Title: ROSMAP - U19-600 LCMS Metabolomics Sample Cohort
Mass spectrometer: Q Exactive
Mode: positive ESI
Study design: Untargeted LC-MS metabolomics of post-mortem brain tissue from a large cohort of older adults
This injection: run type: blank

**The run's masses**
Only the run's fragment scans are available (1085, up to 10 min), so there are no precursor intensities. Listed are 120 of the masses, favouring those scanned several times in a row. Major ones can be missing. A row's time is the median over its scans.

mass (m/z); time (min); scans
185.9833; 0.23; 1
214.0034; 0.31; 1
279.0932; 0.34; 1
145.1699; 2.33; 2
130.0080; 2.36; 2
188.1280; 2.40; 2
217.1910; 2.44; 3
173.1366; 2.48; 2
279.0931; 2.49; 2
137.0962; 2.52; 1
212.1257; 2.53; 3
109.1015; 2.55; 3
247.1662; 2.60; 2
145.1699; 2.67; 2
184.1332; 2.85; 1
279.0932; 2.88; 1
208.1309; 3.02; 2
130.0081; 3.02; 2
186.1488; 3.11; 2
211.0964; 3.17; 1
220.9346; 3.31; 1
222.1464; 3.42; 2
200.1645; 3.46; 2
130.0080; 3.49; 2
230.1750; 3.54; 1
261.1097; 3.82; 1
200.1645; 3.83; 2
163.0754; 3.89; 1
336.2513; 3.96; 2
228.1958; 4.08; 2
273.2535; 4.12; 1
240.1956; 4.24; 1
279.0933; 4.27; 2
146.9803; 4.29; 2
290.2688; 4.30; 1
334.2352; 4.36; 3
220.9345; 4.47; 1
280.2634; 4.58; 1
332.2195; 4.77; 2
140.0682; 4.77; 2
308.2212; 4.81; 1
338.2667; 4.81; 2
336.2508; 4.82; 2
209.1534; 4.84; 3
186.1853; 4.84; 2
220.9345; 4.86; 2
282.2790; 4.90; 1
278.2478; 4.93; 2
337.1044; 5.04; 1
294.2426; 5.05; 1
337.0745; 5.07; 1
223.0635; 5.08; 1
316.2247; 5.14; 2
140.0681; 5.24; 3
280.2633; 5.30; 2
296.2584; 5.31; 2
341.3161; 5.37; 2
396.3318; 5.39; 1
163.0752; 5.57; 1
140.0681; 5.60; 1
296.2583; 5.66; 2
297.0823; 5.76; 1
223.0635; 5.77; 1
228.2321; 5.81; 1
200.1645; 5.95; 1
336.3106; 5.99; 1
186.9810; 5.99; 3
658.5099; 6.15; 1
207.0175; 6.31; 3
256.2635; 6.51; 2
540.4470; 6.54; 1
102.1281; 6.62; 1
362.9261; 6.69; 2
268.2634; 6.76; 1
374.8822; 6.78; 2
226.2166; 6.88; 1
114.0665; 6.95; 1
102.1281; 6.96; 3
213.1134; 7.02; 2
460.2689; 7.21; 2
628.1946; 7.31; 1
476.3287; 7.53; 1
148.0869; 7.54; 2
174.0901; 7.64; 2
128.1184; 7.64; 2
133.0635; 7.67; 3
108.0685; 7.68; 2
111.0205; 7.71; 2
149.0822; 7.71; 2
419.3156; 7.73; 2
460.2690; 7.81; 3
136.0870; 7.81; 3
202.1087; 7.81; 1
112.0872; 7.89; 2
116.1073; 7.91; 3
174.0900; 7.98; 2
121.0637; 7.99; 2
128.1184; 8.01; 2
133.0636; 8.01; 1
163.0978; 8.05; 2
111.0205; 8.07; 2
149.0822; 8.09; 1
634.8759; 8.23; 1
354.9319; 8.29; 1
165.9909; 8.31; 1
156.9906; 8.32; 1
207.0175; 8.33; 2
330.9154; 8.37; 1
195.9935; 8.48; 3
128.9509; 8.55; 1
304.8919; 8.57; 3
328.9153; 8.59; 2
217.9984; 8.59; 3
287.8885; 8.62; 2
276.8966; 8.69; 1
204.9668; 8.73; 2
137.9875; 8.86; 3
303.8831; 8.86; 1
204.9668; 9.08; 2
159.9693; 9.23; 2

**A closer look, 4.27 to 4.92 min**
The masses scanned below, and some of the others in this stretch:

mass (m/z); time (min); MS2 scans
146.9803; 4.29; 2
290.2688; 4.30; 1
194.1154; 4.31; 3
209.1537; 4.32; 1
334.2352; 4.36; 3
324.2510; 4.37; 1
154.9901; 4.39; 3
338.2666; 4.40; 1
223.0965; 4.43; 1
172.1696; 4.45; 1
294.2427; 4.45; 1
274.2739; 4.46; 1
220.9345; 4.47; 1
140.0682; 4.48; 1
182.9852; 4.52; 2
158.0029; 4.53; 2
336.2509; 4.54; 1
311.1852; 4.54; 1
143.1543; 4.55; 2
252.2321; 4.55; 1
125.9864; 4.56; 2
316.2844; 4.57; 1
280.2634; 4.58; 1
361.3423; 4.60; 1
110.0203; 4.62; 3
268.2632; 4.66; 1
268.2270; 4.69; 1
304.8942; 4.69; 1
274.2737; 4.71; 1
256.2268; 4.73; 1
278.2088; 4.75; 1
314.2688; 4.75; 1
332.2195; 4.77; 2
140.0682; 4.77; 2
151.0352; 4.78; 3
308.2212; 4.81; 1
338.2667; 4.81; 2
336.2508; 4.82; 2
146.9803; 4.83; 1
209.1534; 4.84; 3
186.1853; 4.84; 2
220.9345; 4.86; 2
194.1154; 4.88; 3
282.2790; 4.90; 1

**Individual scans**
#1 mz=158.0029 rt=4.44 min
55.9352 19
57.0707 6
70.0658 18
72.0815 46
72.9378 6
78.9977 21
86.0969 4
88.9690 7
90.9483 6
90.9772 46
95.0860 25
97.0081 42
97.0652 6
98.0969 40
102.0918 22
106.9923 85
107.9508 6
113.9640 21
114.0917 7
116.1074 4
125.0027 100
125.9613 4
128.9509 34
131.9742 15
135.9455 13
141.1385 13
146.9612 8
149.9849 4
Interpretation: Formula: undetermined. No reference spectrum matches.

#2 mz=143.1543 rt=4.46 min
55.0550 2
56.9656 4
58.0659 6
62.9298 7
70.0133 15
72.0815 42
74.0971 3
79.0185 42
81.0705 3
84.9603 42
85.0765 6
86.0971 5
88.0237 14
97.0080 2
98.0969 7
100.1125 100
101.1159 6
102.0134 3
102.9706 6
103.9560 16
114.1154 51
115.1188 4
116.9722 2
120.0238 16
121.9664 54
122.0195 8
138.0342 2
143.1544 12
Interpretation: C8H19N2+; most likely C8H18N2 as [M+H]+. No structure assigned.

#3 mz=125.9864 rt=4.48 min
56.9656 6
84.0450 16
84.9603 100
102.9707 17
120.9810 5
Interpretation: Reads as calcium adduct ion (CaC3H4NO2+). Confidence 0.65.

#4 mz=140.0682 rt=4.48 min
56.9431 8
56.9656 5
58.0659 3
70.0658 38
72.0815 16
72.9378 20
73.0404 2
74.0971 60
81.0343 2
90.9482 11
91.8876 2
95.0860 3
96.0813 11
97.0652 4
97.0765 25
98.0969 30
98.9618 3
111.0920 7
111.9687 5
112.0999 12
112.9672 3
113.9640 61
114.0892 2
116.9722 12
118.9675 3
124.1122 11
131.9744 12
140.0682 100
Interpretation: Formula: undetermined. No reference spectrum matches.

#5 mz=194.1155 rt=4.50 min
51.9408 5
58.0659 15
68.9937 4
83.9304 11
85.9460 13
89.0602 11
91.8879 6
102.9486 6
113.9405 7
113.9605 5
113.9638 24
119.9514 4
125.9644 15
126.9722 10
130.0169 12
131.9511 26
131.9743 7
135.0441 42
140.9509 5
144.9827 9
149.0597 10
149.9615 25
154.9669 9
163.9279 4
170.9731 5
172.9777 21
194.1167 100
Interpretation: Likely inorganic or metal-containing ion. This scan alone may not settle the call. Confidence 0.78.

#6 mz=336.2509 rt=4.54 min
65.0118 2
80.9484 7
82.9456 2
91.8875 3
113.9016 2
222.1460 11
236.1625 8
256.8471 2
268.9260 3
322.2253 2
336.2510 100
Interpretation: Ion formula probably C18H35NNaO3+. This scan alone may not settle the call.

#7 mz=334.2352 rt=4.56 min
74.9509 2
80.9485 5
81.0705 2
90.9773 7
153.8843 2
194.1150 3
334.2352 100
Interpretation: Ion formula probably C18H33NNaO3+. This scan alone may not settle the call.

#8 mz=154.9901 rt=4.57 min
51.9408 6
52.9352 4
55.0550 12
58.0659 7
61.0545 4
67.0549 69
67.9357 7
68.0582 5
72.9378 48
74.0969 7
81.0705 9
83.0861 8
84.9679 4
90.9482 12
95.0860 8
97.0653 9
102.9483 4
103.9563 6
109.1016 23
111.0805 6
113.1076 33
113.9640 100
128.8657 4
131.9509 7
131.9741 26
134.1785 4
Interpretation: Reads as iron adduct ion (FeC4H7N2O+). Confidence 0.94.

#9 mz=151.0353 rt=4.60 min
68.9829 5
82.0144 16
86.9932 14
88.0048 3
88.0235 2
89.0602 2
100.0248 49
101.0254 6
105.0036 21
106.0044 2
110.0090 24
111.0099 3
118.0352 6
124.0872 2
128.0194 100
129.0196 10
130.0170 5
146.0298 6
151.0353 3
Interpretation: Reads as magnesium adduct ion (MgC5H7N2O2+). Confidence 0.79.

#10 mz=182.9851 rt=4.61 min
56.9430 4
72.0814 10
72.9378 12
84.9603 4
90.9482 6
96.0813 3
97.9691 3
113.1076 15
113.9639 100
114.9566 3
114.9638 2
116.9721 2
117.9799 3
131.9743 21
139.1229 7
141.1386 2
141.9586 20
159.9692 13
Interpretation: Likely inorganic or metal-containing ion. Confidence 0.80.

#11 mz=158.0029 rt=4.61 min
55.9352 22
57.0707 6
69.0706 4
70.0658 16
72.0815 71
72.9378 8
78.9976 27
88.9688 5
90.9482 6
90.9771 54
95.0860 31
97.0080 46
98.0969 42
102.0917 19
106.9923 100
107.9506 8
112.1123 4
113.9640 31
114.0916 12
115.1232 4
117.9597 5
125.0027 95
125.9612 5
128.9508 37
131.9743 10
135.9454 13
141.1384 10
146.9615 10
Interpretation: Formula: undetermined. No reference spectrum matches.

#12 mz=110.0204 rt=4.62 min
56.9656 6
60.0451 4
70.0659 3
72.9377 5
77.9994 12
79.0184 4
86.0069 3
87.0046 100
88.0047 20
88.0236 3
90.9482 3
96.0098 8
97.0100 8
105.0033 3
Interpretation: Likely inorganic or metal-containing ion. This scan alone may not settle the call. Confidence 0.89.

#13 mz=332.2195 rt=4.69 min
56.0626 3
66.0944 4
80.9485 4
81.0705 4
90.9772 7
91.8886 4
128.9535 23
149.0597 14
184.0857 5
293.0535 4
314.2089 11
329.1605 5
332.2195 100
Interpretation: Ion formula probably C18H31NNaO3+. This scan alone may not settle the call.

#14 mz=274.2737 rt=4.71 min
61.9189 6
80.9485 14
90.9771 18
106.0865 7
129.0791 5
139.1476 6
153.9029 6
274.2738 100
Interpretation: Ion formula probably C16H36NO2+.

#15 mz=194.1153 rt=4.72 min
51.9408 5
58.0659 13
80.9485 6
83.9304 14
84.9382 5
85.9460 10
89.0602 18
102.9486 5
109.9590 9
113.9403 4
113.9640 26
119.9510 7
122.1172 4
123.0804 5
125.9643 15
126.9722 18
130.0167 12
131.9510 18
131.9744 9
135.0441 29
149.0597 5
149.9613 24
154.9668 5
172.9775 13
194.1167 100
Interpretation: Likely inorganic or metal-containing ion. This scan alone may not settle the call. Confidence 0.73.

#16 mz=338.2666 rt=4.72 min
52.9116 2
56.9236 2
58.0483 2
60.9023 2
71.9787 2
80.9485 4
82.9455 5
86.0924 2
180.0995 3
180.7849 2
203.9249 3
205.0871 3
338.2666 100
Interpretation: Ion formula C18H37NNaO3+; adduct and structure open. This ion alone may not settle the call.

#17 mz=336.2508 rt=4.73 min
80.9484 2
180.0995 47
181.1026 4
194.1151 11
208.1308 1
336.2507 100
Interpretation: Ion formula probably C18H35NNaO3+. This scan alone may not settle the call. Confidence 0.73.
Annotated peaks: 180.0995 = C8H15NNaO2+ (loss of C10H20O); 194.1151 = C9H17NNaO2+ (loss of C9H18O); 336.2507 = C18H35NNaO3+ precursor
Structure candidates for C18H35NO3 [M+Na]+, most likely first: N-palmitoylglycine, CCCCCCCCCCCCCCCC(=O)NCC(=O)O (0.33); 9-(nonanoylamino)nonanoic Acid, CCCCCCCCC(=O)NCCCCCCCCC(=O)O (0.04); none of these (0.63)

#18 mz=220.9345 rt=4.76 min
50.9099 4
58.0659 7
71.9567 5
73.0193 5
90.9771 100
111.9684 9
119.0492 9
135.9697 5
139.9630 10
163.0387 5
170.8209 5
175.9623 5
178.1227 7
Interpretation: Likely inorganic or metal-containing ion. Confidence 0.80.

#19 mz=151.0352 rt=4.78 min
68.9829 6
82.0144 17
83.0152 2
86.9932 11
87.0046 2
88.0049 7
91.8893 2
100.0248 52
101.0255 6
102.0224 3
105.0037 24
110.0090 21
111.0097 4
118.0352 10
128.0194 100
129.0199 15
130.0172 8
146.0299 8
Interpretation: Reads as magnesium adduct ion (MgC5H7N2O2+). Confidence 0.79.

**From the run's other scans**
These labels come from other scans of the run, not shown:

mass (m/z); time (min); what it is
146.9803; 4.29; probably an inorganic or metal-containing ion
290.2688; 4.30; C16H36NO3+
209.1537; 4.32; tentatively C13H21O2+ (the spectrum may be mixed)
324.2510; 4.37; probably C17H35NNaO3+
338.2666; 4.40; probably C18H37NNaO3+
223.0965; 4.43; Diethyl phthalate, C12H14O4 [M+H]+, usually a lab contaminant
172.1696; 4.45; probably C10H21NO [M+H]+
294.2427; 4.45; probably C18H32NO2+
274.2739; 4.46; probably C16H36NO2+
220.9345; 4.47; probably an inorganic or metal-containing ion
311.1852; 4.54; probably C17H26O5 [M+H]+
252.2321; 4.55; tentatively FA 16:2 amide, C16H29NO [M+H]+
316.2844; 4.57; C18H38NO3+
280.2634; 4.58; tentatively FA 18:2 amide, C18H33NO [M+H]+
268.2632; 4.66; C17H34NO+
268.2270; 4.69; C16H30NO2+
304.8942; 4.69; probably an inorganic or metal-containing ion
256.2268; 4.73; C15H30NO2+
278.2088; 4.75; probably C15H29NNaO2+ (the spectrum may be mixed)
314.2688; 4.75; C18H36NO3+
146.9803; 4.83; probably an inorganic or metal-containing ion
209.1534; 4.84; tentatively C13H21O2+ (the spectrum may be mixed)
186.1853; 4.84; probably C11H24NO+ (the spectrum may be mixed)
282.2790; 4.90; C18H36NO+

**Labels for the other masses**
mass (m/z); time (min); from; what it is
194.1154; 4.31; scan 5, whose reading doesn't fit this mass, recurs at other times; not assigned (perhaps background, or a peak's tail)
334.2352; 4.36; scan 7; tentatively C18H33NNaO3+
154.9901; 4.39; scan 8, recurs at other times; probably an iron adduct ion (perhaps background, or a peak's tail)
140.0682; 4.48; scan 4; not assigned
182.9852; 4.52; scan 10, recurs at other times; probably an inorganic or metal-containing ion (perhaps background, or a peak's tail)
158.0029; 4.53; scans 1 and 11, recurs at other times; not assigned (perhaps background, or a peak's tail)
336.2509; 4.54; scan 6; tentatively C18H35NNaO3+
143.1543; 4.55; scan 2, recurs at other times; probably C8H18N2 [M+H]+ (perhaps background, or a peak's tail)
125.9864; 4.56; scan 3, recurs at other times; probably a calcium adduct ion (perhaps background, or a peak's tail)
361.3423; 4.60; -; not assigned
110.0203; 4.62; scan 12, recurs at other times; probably an inorganic or metal-containing ion (perhaps background, or a peak's tail)
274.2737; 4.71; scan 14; tentatively C16H36NO2+
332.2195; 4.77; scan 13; tentatively C18H31NNaO3+
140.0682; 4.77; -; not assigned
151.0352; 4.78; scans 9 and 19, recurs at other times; probably a magnesium adduct ion (perhaps background, or a peak's tail)
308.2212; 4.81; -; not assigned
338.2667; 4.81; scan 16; probably C18H37NNaO3+
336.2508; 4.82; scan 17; tentatively C18H35NNaO3+
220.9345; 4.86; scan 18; probably an inorganic or metal-containing ion
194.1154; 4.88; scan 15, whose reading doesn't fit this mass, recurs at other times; not assigned (perhaps background, or a peak's tail)